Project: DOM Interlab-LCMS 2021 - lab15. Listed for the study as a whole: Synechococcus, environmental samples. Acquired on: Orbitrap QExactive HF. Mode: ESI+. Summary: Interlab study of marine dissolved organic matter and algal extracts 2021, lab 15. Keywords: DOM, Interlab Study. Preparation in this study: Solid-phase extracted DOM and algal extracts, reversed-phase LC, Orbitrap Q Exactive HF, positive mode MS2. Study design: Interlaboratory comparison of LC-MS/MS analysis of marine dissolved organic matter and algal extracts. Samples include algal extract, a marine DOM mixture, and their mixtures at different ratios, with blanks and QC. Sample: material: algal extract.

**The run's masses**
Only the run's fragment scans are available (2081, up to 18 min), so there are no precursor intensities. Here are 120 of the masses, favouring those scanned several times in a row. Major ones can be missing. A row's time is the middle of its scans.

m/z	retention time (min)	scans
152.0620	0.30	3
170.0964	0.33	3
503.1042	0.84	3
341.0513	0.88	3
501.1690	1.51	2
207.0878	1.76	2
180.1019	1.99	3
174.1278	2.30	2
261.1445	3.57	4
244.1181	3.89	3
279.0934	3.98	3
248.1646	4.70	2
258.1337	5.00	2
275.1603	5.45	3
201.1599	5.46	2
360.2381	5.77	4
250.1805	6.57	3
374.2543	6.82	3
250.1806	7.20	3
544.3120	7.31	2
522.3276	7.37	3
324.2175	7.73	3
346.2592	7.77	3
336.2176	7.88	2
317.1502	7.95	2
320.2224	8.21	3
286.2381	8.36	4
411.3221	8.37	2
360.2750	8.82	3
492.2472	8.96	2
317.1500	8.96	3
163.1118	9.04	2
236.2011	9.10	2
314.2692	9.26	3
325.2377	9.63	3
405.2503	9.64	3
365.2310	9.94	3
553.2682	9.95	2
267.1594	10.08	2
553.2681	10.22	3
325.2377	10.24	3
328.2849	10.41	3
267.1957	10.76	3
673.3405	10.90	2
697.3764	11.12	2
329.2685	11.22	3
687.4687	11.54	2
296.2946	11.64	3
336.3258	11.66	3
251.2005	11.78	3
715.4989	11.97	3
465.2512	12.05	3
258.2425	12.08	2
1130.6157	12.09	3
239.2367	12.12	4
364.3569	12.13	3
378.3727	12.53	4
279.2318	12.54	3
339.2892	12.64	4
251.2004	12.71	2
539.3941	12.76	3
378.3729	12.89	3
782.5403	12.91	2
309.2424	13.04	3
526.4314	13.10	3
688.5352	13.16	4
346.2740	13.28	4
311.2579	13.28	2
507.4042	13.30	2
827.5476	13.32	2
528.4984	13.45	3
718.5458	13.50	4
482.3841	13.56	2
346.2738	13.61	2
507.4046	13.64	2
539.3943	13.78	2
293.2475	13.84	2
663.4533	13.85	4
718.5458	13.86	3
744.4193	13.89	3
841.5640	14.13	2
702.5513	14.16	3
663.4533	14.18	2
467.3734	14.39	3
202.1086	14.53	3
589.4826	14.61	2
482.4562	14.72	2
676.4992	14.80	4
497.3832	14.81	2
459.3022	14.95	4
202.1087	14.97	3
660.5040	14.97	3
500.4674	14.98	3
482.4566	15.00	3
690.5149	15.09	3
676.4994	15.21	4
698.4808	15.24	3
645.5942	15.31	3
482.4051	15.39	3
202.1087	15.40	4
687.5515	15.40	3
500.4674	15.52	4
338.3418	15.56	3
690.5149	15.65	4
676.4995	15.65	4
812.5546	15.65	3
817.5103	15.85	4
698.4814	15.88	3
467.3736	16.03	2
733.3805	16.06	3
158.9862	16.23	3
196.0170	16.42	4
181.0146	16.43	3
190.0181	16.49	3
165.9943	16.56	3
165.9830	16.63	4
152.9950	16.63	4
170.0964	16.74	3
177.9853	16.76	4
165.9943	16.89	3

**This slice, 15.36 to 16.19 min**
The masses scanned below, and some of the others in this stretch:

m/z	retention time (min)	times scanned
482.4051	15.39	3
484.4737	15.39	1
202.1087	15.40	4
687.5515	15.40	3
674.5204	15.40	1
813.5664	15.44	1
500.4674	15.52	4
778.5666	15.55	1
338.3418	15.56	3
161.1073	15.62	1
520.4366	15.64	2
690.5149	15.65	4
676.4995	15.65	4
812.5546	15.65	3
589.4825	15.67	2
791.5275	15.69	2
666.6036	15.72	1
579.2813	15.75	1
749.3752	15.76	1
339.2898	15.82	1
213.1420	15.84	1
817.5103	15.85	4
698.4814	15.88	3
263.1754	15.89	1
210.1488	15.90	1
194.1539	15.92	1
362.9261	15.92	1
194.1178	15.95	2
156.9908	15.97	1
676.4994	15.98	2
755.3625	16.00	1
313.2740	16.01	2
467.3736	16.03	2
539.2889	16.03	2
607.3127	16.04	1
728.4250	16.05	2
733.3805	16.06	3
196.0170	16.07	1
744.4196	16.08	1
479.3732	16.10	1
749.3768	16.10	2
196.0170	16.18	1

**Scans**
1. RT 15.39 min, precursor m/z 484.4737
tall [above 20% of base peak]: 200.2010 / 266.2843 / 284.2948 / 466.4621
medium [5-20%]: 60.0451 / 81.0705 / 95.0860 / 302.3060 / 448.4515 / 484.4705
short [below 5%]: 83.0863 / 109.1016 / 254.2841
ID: Ion formula C30H62NO3+; adduct and structure open.
Fragment ions: 60.0451 = C2H6NO+; 81.0705 = C6H9+; 95.0860 = C7H11+; 109.1016 = C8H13+; 200.2010 = C12H26NO+; 254.2841 = C17H36N+; 266.2843 = C18H36N+; 284.2948 = C18H38NO+; 302.3060 = C18H40NO2+; 448.4515 = C30H58NO+ loss of 2 H2O; 466.4621 = C30H60NO2+ loss of H2O; 484.4705 = precursor

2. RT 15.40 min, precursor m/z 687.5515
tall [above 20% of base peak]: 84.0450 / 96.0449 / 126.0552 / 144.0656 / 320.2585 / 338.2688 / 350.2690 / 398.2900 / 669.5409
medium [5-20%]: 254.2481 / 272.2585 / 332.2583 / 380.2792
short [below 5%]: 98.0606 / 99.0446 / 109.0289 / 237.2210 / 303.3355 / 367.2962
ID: Likely formula C38H74N2O8 ([M+H]+, ion C38H75N2O8+).
Structure candidates for C38H74N2O8 [M+H]+, most likely first: CC(C)CCCCCCCCCCC(O)CC(=O)NC1C(O)OC(CO)C(O)C1NC(=O)CC(O)CCCCCCCCCCC(C)C (in silico), p=0.06; CCCCCCCCCCCCCC(O)CC(=O)NC1C(O)OC(CO)C(O)C1NC(=O)CC(O)CCCCCCCCCCCCC (in silico), p=0.05; something else, p=0.89
Fragment ions: 84.0450 = C4H6NO+; 96.0449 = C5H6NO+; 126.0552 = C6H8NO2+; 144.0656 = C6H10NO3+; 237.2210 = C16H29O+; 254.2481 = C16H32NO+; 272.2585 = C16H34NO2+; 320.2585 = C20H34NO2+; 332.2583 = C21H34NO2+; 338.2688 = C20H36NO3+; 350.2690 = C21H36NO3+; 367.2962 = C21H39N2O3+; 398.2900 = C22H40NO5+; 669.5409 = C38H73N2O7+ loss of H2O

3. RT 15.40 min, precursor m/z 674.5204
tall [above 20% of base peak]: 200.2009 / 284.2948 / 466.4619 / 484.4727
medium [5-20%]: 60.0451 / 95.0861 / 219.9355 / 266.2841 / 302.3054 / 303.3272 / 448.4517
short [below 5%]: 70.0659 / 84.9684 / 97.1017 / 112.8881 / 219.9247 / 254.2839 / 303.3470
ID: Likely formula C37H71NO9 ([M+H]+, ion C37H72NO9+). Class: Sphingolipids.
Fragment ions: 60.0451 = C2H6NO+; 95.0861 = C7H11+; 200.2009 = C12H26NO+; 266.2841 = C18H36N+; 284.2948 = C18H38NO+; 302.3054 = C18H40NO2+; 448.4517 = C30H58NO+; 466.4619 = C30H60NO2+; 484.4727 = C30H62NO3+

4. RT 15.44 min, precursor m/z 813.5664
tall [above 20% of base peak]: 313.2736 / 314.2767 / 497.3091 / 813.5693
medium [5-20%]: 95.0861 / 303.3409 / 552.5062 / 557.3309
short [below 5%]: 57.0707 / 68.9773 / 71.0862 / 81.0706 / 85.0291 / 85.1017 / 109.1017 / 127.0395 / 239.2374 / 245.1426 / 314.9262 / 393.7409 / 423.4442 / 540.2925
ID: Low-mass fragments fit 127.0395 C6H7O3+, 109.1017 C8H13+, 95.0861 C7H11+, 85.1017 C6H13+, 85.0291 C4H5O2+, 81.0706 C6H9+, 71.0862 C5H11+.

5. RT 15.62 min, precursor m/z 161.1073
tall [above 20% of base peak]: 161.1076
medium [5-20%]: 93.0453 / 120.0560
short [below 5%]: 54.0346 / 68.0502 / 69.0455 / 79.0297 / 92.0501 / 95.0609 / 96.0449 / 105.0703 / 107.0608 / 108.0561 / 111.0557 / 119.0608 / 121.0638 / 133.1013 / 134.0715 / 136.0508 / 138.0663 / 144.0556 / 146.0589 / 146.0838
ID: Tentative composition C10H13N2+.

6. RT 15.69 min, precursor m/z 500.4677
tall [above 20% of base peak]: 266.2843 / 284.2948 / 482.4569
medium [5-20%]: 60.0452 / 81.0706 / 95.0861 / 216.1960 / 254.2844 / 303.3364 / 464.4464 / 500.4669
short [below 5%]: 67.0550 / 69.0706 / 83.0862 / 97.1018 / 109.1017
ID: Ion formula C30H62NO4+; adduct and structure open. Class: Sphingolipids.
Fragment ions: 60.0452 = C2H6NO+; 67.0550 = C5H7+; 81.0706 = C6H9+; 83.0862 = C6H11+; 95.0861 = C7H11+; 97.1018 = C7H13+; 216.1960 = C12H26NO2+; 254.2844 = C17H36N+; 266.2843 = C18H36N+; 284.2948 = C18H38NO+; 464.4464 = C30H58NO2+ loss of 2 H2O; 482.4569 = C30H60NO3+ loss of H2O; 500.4669 = precursor

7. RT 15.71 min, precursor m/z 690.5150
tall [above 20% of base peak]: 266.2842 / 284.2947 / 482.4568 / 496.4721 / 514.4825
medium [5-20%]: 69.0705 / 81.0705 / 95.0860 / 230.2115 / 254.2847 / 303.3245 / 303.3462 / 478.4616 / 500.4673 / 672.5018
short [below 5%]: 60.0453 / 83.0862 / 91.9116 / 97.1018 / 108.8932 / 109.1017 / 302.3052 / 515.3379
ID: Likely formula C37H71NO10 ([M+H]+, ion C37H72NO10+). Class: Sphingolipids.
Structure candidates for C37H71NO10 [M+H]+, most likely first: CCCCCCCCCCCCCCCC(O)C(COC1OC(C(=O)O)C(O)C(O)C1O)NC(=O)C(O)CCCCCCCCCCC (in silico), p=0.19; something else, p=0.81
Fragment ions: 60.0453 = C2H6NO+; 69.0705 = C5H9+; 81.0705 = C6H9+; 95.0860 = C7H11+; 97.1018 = C7H13+; 230.2115 = C13H28NO2+; 254.2847 = C17H36N+; 266.2842 = C18H36N+; 284.2947 = C18H38NO+; 478.4616 = C31H60NO2+; 482.4568 = C30H60NO3+; 496.4721 = C31H62NO3+; 500.4673 = C30H62NO4+; 514.4825 = C31H64NO4+

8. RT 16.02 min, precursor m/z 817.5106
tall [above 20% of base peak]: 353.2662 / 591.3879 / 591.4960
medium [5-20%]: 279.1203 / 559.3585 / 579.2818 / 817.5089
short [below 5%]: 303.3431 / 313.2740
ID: Tentatively the lipid SQDG 32:0 (C41H78O12S, [M+Na]+).
Fragment ions: 353.2662 = C19H38NaO4+; 579.2818 = C25H48NaO11S+; 817.5089 = precursor

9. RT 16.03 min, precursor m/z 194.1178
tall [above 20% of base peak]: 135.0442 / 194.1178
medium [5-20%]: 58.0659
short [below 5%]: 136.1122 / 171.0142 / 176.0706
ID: [M]+ of C11H16NO2; a weak lead is (4-carboxyphenyl)methyl-trimethylazanium, C[N+](C)(C)Cc1ccc(C(=O)O)cc1 or something close to it.
Structure candidates for C11H16NO2 [M]+, most likely first: (4-carboxyphenyl)methyl-trimethylazanium, C[N+](C)(C)Cc1ccc(C(=O)O)cc1, p=0.36; (3-carboxyphenyl)methyl-trimethylazanium, C[N+](C)(C)Cc1cccc(C(=O)O)c1, p=0.06; something else, p=0.58
Fragment ions: 58.0659 = C3H8N+; 135.0442 = C8H7O2+ loss of C3H9N; 136.1122 = C9H14N+ loss of C2H2O2; 194.1178 = precursor

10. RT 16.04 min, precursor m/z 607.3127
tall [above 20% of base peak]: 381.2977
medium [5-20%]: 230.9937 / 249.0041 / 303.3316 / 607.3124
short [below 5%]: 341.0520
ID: Likely the lipid SQMG 18:0 (C27H52O11S, [M+Na]+).
Fragment ions: 341.0520 = C9H18NaO10S+; 381.2977 = C21H42NaO4+; 607.3124 = precursor

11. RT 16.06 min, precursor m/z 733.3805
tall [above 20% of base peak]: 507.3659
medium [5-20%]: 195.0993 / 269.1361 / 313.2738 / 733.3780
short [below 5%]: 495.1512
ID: Tentatively the lipid SQDG 25:1;O (C34H62O13S, [M+Na]+). This ion alone may not settle the call.
Fragment ions: 195.0993 = C9H16NaO3+; 313.2738 = C19H37O3+; 495.1512 = C18H32NaO12S+; 733.3780 = precursor

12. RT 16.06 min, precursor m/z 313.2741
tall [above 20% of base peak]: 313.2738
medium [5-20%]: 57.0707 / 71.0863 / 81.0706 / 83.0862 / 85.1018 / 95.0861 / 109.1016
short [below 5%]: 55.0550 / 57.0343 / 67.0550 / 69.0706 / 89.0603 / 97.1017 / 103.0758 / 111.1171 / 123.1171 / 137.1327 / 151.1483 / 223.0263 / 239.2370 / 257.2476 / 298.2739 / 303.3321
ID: Likely the lipid MG 16:0 (C19H38O4, [M+H-H2O]+).
Fragment ions: 55.0550 = C4H7+; 57.0343 = C3H5O+; 57.0707 = C4H9+; 67.0550 = C5H7+; 69.0706 = C5H9+; 71.0863 = C5H11+; 81.0706 = C6H9+; 83.0862 = C6H11+; 85.1018 = C6H13+; 95.0861 = C7H11+; 97.1017 = C7H13+; 103.0758 = C5H11O2+; 109.1016 = C8H13+; 111.1171 = C8H15+; 123.1171 = C9H15+; 137.1327 = C10H17+; 239.2370 = C16H31O+ loss of C3H6O2; 257.2476 = C16H33O2+ loss of C3H4O; 313.2738 = precursor

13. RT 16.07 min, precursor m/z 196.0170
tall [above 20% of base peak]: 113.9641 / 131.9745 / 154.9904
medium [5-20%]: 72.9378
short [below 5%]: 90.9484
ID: Reads as inorganic or metal-containing ion.

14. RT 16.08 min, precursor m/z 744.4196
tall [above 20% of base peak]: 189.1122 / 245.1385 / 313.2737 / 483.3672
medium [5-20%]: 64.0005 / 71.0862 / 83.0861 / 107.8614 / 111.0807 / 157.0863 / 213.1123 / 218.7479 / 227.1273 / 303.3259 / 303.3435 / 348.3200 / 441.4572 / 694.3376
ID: Likely formula C34H62O14S ([M+NH4]+, ion C34H66NO14S+).
Fragment ions: 71.0862 = C5H11+; 83.0861 = C6H11+; 111.0807 = C7H11O+; 157.0863 = C8H13O3+; 189.1122 = C9H17O4+; 213.1123 = C11H17O4+; 245.1385 = C12H21O5+; 313.2737 = C19H37O3+; 483.3672 = C32H51OS+

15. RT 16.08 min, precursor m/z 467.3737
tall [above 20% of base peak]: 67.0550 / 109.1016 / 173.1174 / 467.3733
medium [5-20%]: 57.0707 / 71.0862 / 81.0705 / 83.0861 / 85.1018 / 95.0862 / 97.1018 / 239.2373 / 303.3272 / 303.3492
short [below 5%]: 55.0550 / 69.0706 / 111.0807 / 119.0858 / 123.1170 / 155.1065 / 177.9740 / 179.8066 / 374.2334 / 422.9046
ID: Tentative composition C28H51O5+.
Fragment ions: 55.0550 = C4H7+; 57.0707 = C4H9+; 67.0550 = C5H7+; 69.0706 = C5H9+; 71.0862 = C5H11+; 81.0705 = C6H9+; 83.0861 = C6H11+; 85.1018 = C6H13+; 95.0862 = C7H11+; 97.1018 = C7H13+; 109.1016 = C8H13+; 119.0858 = C9H11+; 123.1170 = C9H15+; 155.1065 = C9H15O2+; 173.1174 = C9H17O3+; 239.2373 = C16H31O+; 467.3733 = precursor

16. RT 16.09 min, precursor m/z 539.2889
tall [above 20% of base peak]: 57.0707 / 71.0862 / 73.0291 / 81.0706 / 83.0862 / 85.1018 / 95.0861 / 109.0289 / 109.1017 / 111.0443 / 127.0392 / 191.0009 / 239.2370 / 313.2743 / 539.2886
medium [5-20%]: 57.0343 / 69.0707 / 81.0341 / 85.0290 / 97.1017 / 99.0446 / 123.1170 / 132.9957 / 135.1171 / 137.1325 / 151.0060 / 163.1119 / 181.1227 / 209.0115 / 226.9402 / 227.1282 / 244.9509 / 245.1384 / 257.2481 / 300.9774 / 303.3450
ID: Low-mass fragments fit 163.1119 C11H15O+, 137.1325 C10H17+, 135.1171 C10H15+, 127.0392 C6H7O3+, 123.1170 C9H15+, 111.0443 C6H7O2+, 109.1017 C8H13+, 109.0289 C6H5O2+, 99.0446 C5H7O2+, 97.1017 C7H13+, 95.0861 C7H11+, 85.1018 C6H13+, 85.0290 C4H5O2+, 83.0862 C6H11+, 81.0706 C6H9+, 81.0341 C5H5O+, 73.0291 C3H5O2+, 71.0862 C5H11+.

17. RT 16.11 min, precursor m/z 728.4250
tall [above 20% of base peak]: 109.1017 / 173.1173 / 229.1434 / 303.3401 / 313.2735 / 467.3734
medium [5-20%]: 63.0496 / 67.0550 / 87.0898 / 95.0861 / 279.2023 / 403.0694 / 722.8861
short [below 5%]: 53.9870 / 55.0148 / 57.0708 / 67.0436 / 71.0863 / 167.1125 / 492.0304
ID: Comes out with scan 11, and together they fit one molecule, C34H62O13S, as [M+Na]+ there and [M+NH4]+ here. Tentatively the lipid SQDG 25:1;O (C34H62O13S, [M+NH4]+).
Fragment ions: 57.0708 = C4H9+; 67.0550 = C5H7+; 71.0863 = C5H11+; 95.0861 = C7H11+; 109.1017 = C8H13+; 173.1173 = C9H17O3+; 229.1434 = C12H21O4+; 313.2735 = C19H37O3+; 467.3734 = C28H51O5+

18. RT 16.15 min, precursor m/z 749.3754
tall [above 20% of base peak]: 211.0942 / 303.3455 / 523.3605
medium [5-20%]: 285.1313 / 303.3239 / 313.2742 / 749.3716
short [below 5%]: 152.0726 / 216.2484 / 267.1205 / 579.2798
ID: Appears at about the same time as scan 14, and together they fit one molecule, C34H62O14S, as [M+NH4]+ there and [M+Na]+ here. So this ion is probably C34H62NaO14S+.
Fragment ions: 211.0942 = C9H16NaO4+; 313.2742 = C19H37O3+; 749.3716 = precursor

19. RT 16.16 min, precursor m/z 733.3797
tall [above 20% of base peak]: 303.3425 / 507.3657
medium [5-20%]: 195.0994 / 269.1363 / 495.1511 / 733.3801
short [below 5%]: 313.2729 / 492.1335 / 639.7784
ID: Tentatively the lipid SQDG 25:1;O (C34H62O13S, [M+Na]+). This ion alone may not settle the call.
Fragment ions: 195.0994 = C9H16NaO3+; 495.1511 = C18H32NaO12S+; 733.3801 = precursor

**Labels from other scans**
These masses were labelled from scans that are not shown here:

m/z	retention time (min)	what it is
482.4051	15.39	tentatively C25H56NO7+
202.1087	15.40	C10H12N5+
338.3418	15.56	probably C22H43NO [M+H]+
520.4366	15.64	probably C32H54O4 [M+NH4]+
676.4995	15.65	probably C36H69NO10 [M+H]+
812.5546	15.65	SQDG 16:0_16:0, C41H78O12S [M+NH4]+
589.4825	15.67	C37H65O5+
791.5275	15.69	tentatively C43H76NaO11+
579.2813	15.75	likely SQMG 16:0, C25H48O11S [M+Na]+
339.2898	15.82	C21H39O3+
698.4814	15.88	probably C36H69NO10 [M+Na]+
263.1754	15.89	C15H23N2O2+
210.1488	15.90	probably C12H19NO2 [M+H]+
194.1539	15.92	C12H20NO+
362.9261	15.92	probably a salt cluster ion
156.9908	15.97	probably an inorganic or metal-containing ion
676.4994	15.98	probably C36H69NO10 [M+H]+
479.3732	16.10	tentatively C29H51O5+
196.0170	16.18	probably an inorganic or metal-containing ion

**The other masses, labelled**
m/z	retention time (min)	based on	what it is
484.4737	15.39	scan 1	C30H62NO3+
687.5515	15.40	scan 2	probably C38H74N2O8 [M+H]+
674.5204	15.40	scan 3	probably C37H71NO9 [M+H]+
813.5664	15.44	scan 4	not assigned
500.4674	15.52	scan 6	C30H62NO4+
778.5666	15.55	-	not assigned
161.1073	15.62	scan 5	tentatively C10H13N2+
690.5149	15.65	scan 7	probably C37H71NO10 [M+H]+
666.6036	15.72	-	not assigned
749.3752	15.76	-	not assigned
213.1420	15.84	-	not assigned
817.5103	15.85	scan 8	tentatively SQDG 32:0, C41H78O12S [M+Na]+
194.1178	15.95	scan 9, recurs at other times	tentatively (4-carboxyphenyl)methyl-trimethylazanium or an isomer, C11H16NO2 [M]+, usually a lab contaminant (perhaps background, or a peak's tail)
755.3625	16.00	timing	probably [M+2Na-H]+ of the molecule that gives 728.4250 (tentatively SQDG 25:1;O)
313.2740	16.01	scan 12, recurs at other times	likely MG 16:0, C19H38O4 [M+H-H2O]+ (perhaps background, or a peak's tail)
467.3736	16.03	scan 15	tentatively C28H51O5+
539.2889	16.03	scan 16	not assigned
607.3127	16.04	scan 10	likely SQMG 18:0, C27H52O11S [M+Na]+
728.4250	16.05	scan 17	tentatively SQDG 25:1;O, C34H62O13S [M+NH4]+
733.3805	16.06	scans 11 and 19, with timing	probably [M+Na]+ of the molecule that gives 728.4250 (tentatively SQDG 25:1;O)
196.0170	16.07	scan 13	probably an inorganic or metal-containing ion
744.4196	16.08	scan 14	probably C34H62O14S [M+NH4]+
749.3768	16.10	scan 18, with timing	probably [M+Na]+ of the molecule that gives 744.4196 (C34H62O14S)

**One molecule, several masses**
- At 16.05 min, 3 masses probably come from one molecule, tentatively SQDG 25:1;O (C34H62O13S): 728.4250 [M+NH4]+, 733.3805 [M+Na]+ and 755.3625 [M+2Na-H]+.
- At 16.08 min, 2 masses probably come from one molecule, C34H62O14S: 744.4196 [M+NH4]+ and 749.3768 [M+Na]+.